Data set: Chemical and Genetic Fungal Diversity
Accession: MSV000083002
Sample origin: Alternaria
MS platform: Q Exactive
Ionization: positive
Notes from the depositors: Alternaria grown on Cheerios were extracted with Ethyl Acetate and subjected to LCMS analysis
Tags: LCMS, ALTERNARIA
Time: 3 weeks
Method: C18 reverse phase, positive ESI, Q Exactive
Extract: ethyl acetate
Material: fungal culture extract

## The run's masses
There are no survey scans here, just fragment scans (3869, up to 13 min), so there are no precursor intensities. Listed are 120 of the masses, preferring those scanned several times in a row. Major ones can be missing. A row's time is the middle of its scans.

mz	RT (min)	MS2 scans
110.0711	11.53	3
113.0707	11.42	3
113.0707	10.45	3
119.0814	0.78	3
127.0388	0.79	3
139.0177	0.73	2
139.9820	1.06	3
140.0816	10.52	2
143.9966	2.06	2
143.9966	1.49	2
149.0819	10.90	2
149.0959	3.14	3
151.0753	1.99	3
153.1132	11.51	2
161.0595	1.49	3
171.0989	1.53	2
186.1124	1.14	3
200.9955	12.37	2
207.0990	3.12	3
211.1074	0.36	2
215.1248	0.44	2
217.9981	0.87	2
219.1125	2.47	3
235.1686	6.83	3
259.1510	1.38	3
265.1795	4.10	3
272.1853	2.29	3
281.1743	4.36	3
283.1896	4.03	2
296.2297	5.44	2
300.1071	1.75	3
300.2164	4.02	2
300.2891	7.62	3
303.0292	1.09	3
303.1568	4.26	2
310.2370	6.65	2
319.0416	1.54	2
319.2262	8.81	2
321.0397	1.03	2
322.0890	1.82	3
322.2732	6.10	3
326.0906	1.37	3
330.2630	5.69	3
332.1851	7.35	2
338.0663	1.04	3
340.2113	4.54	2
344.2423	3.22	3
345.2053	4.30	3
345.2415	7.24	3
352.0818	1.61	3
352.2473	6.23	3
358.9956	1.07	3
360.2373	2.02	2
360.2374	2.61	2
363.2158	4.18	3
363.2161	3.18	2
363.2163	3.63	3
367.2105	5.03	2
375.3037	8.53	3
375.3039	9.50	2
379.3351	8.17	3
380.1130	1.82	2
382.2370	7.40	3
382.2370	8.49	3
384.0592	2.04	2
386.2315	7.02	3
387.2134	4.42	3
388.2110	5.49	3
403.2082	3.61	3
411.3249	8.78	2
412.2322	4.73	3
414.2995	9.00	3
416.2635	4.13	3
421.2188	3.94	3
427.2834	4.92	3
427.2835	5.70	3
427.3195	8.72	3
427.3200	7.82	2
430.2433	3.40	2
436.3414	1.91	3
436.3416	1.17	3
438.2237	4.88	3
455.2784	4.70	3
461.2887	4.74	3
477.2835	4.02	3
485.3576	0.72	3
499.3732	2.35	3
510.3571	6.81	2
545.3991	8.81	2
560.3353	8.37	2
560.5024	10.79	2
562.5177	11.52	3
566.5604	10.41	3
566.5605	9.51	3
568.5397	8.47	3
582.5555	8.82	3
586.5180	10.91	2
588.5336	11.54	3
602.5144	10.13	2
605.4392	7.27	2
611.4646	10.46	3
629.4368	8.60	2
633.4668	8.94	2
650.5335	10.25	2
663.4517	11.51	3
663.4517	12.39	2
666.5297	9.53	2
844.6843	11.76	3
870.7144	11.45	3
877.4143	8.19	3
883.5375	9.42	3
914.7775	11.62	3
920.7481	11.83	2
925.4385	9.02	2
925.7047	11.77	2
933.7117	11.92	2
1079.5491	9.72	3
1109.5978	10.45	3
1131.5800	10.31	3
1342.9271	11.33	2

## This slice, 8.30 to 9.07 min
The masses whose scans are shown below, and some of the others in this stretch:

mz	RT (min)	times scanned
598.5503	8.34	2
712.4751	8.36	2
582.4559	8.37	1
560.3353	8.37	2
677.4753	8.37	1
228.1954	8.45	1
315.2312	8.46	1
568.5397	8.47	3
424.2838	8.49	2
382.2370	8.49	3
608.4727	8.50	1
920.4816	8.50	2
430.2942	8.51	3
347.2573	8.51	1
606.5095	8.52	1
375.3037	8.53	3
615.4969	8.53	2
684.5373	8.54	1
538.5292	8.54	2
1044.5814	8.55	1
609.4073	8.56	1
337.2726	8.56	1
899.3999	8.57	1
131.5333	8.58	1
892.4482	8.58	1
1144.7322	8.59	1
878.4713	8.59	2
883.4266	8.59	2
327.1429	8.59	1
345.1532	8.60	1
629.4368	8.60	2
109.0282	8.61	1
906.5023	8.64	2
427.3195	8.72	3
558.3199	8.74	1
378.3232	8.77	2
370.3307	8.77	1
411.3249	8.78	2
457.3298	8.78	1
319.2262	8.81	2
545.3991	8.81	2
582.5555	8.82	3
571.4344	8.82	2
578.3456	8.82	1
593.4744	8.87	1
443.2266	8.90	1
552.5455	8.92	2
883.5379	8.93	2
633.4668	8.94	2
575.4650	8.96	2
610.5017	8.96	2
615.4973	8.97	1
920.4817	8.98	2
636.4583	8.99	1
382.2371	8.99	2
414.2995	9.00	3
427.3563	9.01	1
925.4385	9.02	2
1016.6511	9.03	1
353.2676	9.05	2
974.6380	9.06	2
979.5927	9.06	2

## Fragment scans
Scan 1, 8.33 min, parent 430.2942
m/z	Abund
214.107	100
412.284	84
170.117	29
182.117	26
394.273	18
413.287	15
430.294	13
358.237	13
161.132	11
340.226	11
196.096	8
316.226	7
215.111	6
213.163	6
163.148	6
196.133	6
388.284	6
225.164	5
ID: C26H39NO4, [M+H]+, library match (level 2). SMILES CCC(C)c1c(O)c(C(=O)C2C3C(C)CC(C)CC3C=CC2C2(C)OC2C)c(O)n1C.
Peak formulas, by exact mass: 161.132 C12H17+ | 163.148 C12H19+ | 170.117 C9H16NO2+ | 182.117 C10H16NO2+ | 196.096 C10H14NO3+ | 196.133 C11H18NO2+ | 213.163 C16H21+ | 214.107 C10H16NO4+ | 225.164 C17H21+ | 316.226 C20H30NO2+ | 340.226 C22H30NO2+ (loss of C4H10O2) | 358.237 C22H32NO3+ (loss of C4H8O) | 388.284 C24H38NO3+ (loss of C2H2O) | 394.273 C26H36NO2+ (loss of 2 H2O) | 412.284 C26H38NO3+ (loss of H2O) | 430.294 C26H40NO4+ precursor

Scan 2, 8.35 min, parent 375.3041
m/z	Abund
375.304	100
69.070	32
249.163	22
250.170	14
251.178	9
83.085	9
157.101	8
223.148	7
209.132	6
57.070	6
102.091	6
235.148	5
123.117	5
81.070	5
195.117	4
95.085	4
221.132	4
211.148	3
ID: The ion is C28H39+. Confidence 1.00.
Peak formulas, by exact mass: 57.070 C4H9+ | 69.070 C5H9+ | 81.070 C6H9+ | 83.085 C6H11+ | 95.085 C7H11+ | 123.117 C9H15+ | 157.101 C12H13+ | 195.117 C15H15+ | 209.132 C16H17+ | 211.148 C16H19+ | 221.132 C17H17+ | 223.148 C17H19+ | 235.148 C18H19+ | 249.163 C19H21+ | 250.170 C19H22+• | 251.178 C19H23+ | 375.304 C28H39+ precursor

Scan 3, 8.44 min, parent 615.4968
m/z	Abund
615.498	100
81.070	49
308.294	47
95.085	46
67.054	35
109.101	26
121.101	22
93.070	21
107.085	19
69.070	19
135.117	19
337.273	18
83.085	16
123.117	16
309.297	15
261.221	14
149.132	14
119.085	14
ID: C39H67O5+; most likely C39H66O5 as [M+H]+. No structure assigned. Confidence 0.89.
Peak formulas, by exact mass: 67.054 C5H7+ | 69.070 C5H9+ | 81.070 C6H9+ | 83.085 C6H11+ | 93.070 C7H9+ | 95.085 C7H11+ | 107.085 C8H11+ | 109.101 C8H13+ | 119.085 C9H11+ | 123.117 C9H15+ | 135.117 C10H15+ | 149.132 C11H17+ | 261.221 C18H29O+ | 337.273 C21H37O3+ | 615.498 C39H67O5+ precursor

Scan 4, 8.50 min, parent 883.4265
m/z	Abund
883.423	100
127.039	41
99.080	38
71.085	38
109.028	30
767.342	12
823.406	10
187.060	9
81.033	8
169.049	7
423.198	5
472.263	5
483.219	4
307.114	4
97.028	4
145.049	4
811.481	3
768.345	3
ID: C42H68NaO18+; most likely C42H68O18 as [M+Na]+. No structure assigned. Confidence 0.78.
Peak formulas, by exact mass: 71.085 C5H11+ | 81.033 C5H5O+ | 97.028 C5H5O2+ | 99.080 C6H11O+ | 109.028 C6H5O2+ | 127.039 C6H7O3+ | 145.049 C6H9O4+ | 169.049 C8H9O4+ | 187.060 C8H11O5+ | 307.114 C14H20NaO6+ | 423.198 C20H32NaO8+ | 483.219 C22H36NaO10+ | 767.342 C36H56NaO16+ | 823.406 C40H64NaO16+ (loss of C2H4O2) | 883.423 C42H68NaO18+ precursor

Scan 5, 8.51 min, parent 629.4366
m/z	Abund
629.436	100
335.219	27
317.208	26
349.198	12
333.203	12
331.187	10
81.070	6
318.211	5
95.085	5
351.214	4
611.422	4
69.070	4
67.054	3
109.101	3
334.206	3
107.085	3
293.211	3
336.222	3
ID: Best ion formula, uncertain: C36H62NaO7+. Confidence 0.56.
Peak formulas, by exact mass: 67.054 C5H7+ | 69.070 C5H9+ | 81.070 C6H9+ | 95.085 C7H11+ | 107.085 C8H11+ | 109.101 C8H13+ | 293.211 C18H29O3+ | 317.208 C18H30NaO3+ | 331.187 C18H28NaO4+ | 333.203 C18H30NaO4+ | 335.219 C18H32NaO4+ | 349.198 C18H30NaO5+ | 351.214 C18H32NaO5+ | 629.436 C36H62NaO7+ precursor

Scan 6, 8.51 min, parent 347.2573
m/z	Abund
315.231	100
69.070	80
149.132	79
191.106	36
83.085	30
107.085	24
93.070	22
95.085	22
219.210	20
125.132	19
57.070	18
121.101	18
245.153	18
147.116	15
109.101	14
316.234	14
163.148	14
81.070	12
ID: C22H35O3+; most likely C22H34O3 as [M+H]+. No structure assigned. Confidence 0.82.
Chance of each structure for C22H34O3 [M+H]+: Volemolide, COC12CCC3(C)C(CCC3C(C)C=CC(C)C(C)C)C1=CC(=O)O2 0.43 | COC(=O)C1=CC(=O)CCC2(C)C1CCC2C(C)C=CC(C)C(C)C 0.06 | Demethylincisterol A5, CC(=CC(C)C1CCC2C3=CC(=O)OC3(O)CCC21C)C(C)C(C)C 0.04 | something else 0.47
Peak formulas, by exact mass: 57.070 C4H9+ | 69.070 C5H9+ | 81.070 C6H9+ | 83.085 C6H11+ | 93.070 C7H9+ | 95.085 C7H11+ | 107.085 C8H11+ | 109.101 C8H13+ | 125.132 C9H17+ | 147.116 C11H15+ | 149.132 C11H17+ | 163.148 C12H19+ | 191.106 C12H15O2+ | 219.210 C16H27+ | 245.153 C16H21O2+ | 315.231 C21H31O2+ (loss of CH4O)

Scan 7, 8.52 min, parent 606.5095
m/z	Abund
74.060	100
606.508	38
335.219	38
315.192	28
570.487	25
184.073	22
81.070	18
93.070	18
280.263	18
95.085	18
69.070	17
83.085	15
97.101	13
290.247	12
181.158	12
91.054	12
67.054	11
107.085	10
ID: Best ion formula, uncertain: C37H68NO5+. A better scan would help confirm this. Confidence 0.71.
Peak formulas, by exact mass: 67.054 C5H7+ | 69.070 C5H9+ | 74.060 C3H8NO+ | 81.070 C6H9+ | 83.085 C6H11+ | 91.054 C7H7+ | 93.070 C7H9+ | 95.085 C7H11+ | 97.101 C7H13+ | 107.085 C8H11+ | 181.158 C12H21O+ | 280.263 C18H34NO+ | 290.247 C19H32NO+ | 570.487 C37H64NO3+ (loss of 2 H2O) | 606.508 C37H68NO5+ precursor

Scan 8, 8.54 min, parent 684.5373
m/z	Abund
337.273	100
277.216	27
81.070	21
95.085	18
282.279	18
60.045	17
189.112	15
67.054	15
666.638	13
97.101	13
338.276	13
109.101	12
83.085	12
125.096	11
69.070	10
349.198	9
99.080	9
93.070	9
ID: Best ion formula, uncertain: C39H74NO8+. A better scan would help confirm this. Confidence 0.54.
Peak formulas, by exact mass: 60.045 C2H6NO+ | 67.054 C5H7+ | 69.070 C5H9+ | 81.070 C6H9+ | 83.085 C6H11+ | 93.070 C7H9+ | 95.085 C7H11+ | 97.101 C7H13+ | 99.080 C6H11O+ | 109.101 C8H13+ | 125.096 C8H13O+ | 189.112 C9H17O4+ | 277.216 C18H29O2+ | 282.279 C18H36NO+ | 337.273 C21H37O3+

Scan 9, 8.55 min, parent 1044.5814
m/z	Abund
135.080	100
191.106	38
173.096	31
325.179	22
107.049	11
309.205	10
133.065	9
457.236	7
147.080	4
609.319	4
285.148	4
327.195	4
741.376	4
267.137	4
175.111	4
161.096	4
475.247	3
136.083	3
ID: C63H82NO12+; most likely C63H78O12 as [M+NH4]+. No structure assigned. Confidence 0.77.
Peak formulas, by exact mass: 107.049 C7H7O+ | 133.065 C9H9O+ | 135.080 C9H11O+ | 147.080 C10H11O+ | 173.096 C12H13O+ | 191.106 C12H15O2+ | 285.148 C18H21O3+ | 309.205 C18H29O4+ | 325.179 C21H25O3+ | 457.236 C30H33O4+ | 609.319 C39H45O6+

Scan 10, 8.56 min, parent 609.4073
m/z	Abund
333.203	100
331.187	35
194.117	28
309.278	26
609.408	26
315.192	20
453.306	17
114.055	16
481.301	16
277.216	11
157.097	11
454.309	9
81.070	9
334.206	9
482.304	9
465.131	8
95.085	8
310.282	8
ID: Low-mass fragments fit 157.097 C7H13N2O2+, 114.055 C5H8NO2+, 95.085 C7H11+, 81.070 C6H9+.

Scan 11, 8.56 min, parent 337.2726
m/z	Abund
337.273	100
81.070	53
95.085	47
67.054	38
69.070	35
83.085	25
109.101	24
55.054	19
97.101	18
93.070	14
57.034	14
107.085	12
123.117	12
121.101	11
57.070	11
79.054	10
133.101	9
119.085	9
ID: Probably MG 18:2, C21H38O4, as [M+H-H2O]+. Confidence 0.70.
Peak formulas, by exact mass: 55.054 C4H7+ | 57.034 C3H5O+ | 57.070 C4H9+ | 67.054 C5H7+ | 69.070 C5H9+ | 79.054 C6H7+ | 81.070 C6H9+ | 83.085 C6H11+ | 93.070 C7H9+ | 95.085 C7H11+ | 97.101 C7H13+ | 107.085 C8H11+ | 109.101 C8H13+ | 119.085 C9H11+ | 123.117 C9H15+ | 133.101 C10H13+ | 337.273 C21H37O3+ precursor

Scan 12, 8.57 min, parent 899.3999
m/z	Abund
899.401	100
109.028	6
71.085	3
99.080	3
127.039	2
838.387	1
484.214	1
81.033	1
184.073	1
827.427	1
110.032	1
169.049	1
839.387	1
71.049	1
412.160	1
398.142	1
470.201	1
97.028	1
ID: Elutes with scan 4, and together they fit one molecule, C42H68O18, as [M+Na]+ there and [M+K]+ here. That would make the ion C42H68KO18+.
Peak formulas, by exact mass: 71.049 C4H7O+ | 71.085 C5H11+ | 81.033 C5H5O+ | 97.028 C5H5O2+ | 99.080 C6H11O+ | 109.028 C6H5O2+ | 127.039 C6H7O3+ | 169.049 C8H9O4+ | 899.401 C42H68KO18+ precursor

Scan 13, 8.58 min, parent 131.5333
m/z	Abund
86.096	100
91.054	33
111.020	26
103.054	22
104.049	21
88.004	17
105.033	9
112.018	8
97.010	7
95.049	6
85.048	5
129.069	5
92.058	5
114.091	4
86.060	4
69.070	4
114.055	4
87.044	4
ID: No confident match or formula.

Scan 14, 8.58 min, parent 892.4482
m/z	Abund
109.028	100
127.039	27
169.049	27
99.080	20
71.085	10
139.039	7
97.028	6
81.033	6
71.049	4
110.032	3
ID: Best ion formula, uncertain: C42H70NO19+. Confidence 0.62.
Peak formulas, by exact mass: 71.049 C4H7O+ | 71.085 C5H11+ | 81.033 C5H5O+ | 97.028 C5H5O2+ | 99.080 C6H11O+ | 109.028 C6H5O2+ | 127.039 C6H7O3+ | 139.039 C7H7O3+ | 169.049 C8H9O4+

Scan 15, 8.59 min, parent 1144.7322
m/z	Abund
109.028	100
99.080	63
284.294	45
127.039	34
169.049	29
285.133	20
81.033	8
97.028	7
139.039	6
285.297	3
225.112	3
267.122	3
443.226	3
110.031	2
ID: Low-mass fragments fit 169.049 C8H9O4+, 139.039 C7H7O3+, 127.039 C6H7O3+, 109.028 C6H5O2+, 99.080 C6H11O+, 97.028 C5H5O2+, 81.033 C5H5O+.

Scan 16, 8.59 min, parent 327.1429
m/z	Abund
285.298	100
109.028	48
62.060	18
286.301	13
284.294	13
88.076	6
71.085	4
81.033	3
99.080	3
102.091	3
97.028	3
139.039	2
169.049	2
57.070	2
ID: The ion is C16H23O7+. A better scan would help confirm this. Some main peaks are unassigned, so the spectrum may be mixed.

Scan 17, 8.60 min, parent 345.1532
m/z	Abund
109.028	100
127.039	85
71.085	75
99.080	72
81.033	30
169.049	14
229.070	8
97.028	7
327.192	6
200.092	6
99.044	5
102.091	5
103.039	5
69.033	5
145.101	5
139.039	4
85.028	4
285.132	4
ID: Best ion formula, uncertain: C16H25O8+. Confidence 0.88.
Peak formulas, by exact mass: 69.033 C4H5O+ | 71.085 C5H11+ | 81.033 C5H5O+ | 85.028 C4H5O2+ | 97.028 C5H5O2+ | 99.044 C5H7O2+ | 99.080 C6H11O+ | 103.039 C4H7O3+ | 109.028 C6H5O2+ | 127.039 C6H7O3+ | 139.039 C7H7O3+ | 145.101 C11H13+ | 169.049 C8H9O4+ | 229.070 C10H13O6+ | 285.132 C14H21O6+ (loss of C2H4O2)

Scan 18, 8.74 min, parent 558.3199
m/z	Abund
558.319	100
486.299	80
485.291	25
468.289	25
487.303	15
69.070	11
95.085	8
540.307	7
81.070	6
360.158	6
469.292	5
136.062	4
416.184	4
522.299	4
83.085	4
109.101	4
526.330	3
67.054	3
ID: Low-mass fragments fit 136.062 C5H6N5+, 95.085 C7H11+, 81.070 C6H9+, 69.070 C5H9+. Formula candidates: C27H48N3O7S+, score 0.34.

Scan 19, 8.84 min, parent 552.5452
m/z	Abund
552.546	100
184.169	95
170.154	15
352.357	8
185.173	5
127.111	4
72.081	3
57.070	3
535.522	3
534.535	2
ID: C34H70N3O2+; most likely C34H69N3O2 as [M+H]+. No structure assigned. Confidence 0.97.
Peak formulas, by exact mass: 127.111 C8H15O+ | 170.154 C10H20NO+ | 184.169 C11H22NO+ | 352.357 C23H46NO+ | 552.546 C34H70N3O2+ precursor

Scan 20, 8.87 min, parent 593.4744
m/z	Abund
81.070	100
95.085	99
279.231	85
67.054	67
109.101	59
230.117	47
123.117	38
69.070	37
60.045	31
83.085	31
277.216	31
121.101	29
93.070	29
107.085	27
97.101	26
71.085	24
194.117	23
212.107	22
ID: The ion is C36H65O6+. Confidence 0.99.
Peak formulas, by exact mass: 67.054 C5H7+ | 69.070 C5H9+ | 71.085 C5H11+ | 81.070 C6H9+ | 83.085 C6H11+ | 93.070 C7H9+ | 95.085 C7H11+ | 97.101 C7H13+ | 107.085 C8H11+ | 109.101 C8H13+ | 123.117 C9H15+ | 277.216 C18H29O2+ | 279.231 C18H31O2+

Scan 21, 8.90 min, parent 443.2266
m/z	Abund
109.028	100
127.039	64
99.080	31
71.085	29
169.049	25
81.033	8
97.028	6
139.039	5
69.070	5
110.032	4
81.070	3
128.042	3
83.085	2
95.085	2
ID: The ion is C22H35O9+. Confidence 0.97.
Peak formulas, by exact mass: 69.070 C5H9+ | 71.085 C5H11+ | 81.033 C5H5O+ | 97.028 C5H5O2+ | 99.080 C6H11O+ | 109.028 C6H5O2+ | 127.039 C6H7O3+ | 139.039 C7H7O3+ | 169.049 C8H9O4+

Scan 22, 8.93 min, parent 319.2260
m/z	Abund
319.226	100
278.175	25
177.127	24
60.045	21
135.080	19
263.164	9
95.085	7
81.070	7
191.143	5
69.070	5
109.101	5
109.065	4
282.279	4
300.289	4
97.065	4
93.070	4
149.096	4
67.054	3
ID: C20H31O3+; most likely C20H30O3 as [M+H]+. No structure assigned. Confidence 0.74.
Peak formulas, by exact mass: 67.054 C5H7+ | 69.070 C5H9+ | 81.070 C6H9+ | 93.070 C7H9+ | 95.085 C7H11+ | 97.065 C6H9O+ | 109.065 C7H9O+ | 109.101 C8H13+ | 135.080 C9H11O+ | 149.096 C10H13O+ | 177.127 C12H17O+ | 191.143 C13H19O+ | 263.164 C16H23O3+ (loss of C4H8) | 319.226 C20H31O3+ precursor

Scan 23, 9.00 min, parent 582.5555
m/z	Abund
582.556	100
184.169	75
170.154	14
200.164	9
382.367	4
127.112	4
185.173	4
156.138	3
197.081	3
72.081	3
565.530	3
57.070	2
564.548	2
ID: Best ion formula, uncertain: C35H72N3O3+. Confidence 0.73.
Peak formulas, by exact mass: 127.112 C8H15O+ | 156.138 C9H18NO+ | 170.154 C10H20NO+ | 184.169 C11H22NO+ | 200.164 C11H22NO2+ | 382.367 C24H48NO2+ | 582.556 C35H72N3O3+ precursor

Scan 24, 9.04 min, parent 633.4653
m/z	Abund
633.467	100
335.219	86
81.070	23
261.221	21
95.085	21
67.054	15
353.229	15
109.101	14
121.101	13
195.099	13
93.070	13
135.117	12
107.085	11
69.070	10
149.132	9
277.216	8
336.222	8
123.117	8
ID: Low-mass fragments fit 149.132 C11H17+, 135.117 C10H15+, 123.117 C9H15+, 109.101 C8H13+, 107.085 C8H11+, 95.085 C7H11+, 93.070 C7H9+, 81.070 C6H9+, 69.070 C5H9+, 67.054 C5H7+.

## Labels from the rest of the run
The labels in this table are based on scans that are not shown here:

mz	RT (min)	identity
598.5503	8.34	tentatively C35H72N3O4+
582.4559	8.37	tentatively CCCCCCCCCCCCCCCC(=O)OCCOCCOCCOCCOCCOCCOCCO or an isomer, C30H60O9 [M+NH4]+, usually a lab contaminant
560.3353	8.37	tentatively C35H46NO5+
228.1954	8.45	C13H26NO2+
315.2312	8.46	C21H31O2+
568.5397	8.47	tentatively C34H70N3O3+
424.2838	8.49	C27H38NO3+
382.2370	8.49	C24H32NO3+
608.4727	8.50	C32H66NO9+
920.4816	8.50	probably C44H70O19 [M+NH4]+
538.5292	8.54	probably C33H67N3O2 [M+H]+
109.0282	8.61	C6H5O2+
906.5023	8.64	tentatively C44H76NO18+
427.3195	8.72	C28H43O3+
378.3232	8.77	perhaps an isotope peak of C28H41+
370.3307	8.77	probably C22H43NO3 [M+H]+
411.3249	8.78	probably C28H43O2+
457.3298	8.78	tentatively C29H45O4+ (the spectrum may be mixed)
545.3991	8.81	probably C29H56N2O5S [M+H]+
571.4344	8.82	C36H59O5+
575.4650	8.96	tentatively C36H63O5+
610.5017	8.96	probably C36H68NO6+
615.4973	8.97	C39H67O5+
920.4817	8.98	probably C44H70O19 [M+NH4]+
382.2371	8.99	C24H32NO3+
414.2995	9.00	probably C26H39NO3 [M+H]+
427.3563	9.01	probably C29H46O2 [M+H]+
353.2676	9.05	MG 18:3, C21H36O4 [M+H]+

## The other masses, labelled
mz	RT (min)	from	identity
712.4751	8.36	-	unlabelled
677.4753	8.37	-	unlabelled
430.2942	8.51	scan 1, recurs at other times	putatively CCC(C)c1c(O)c(C(=O)C2C3C(C)CC(C)CC3C=CC2C2(C)OC2C)c(O)n1C, C26H39NO4 [M+H]+ (perhaps background, or a peak's tail)
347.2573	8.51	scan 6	probably C22H34O3 [M+H]+
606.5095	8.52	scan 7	tentatively C37H68NO5+
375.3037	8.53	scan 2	C28H39+
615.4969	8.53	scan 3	probably C39H66O5 [M+H]+
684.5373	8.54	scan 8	tentatively C39H74NO8+
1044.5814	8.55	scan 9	probably C63H78O12 [M+NH4]+
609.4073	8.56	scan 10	unlabelled
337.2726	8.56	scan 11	likely MG 18:2, C21H38O4 [M+H-H2O]+
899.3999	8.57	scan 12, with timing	probably [M+K]+ of the molecule that gives 883.4266 (C42H68O18)
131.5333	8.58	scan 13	unlabelled
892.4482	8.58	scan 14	tentatively C42H70NO19+
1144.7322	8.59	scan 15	unlabelled
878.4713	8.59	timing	probably [M+NH4]+ of the molecule that gives 883.4266 (C42H68O18)
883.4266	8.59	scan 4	probably C42H68O18 [M+Na]+
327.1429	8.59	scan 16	probably C16H23O7+ (the spectrum may be mixed)
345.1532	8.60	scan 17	tentatively C16H25O8+
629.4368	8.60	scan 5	tentatively C36H62NaO7+
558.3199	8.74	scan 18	unlabelled
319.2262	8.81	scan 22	probably C20H30O3 [M+H]+
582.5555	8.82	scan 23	tentatively C35H72N3O3+
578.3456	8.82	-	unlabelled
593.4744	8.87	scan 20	C36H65O6+
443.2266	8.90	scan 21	C22H35O9+
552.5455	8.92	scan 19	probably C34H69N3O2 [M+H]+
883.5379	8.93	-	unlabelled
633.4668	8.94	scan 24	unlabelled
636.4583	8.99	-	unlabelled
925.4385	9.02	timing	probably [M+Na]+ of the molecule that gives 920.4817 (C44H70O19)
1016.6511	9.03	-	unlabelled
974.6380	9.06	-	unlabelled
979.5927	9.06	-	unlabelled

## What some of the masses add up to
- At 8.59 min, 3 masses probably come from one molecule, C42H68O18: 883.4266 [M+Na]+, 878.4713 [M+NH4]+ and 899.3999 [M+K]+.
- At 8.98 min, 2 masses probably come from one molecule, C44H70O19: 920.4817 [M+NH4]+ and 925.4385 [M+Na]+.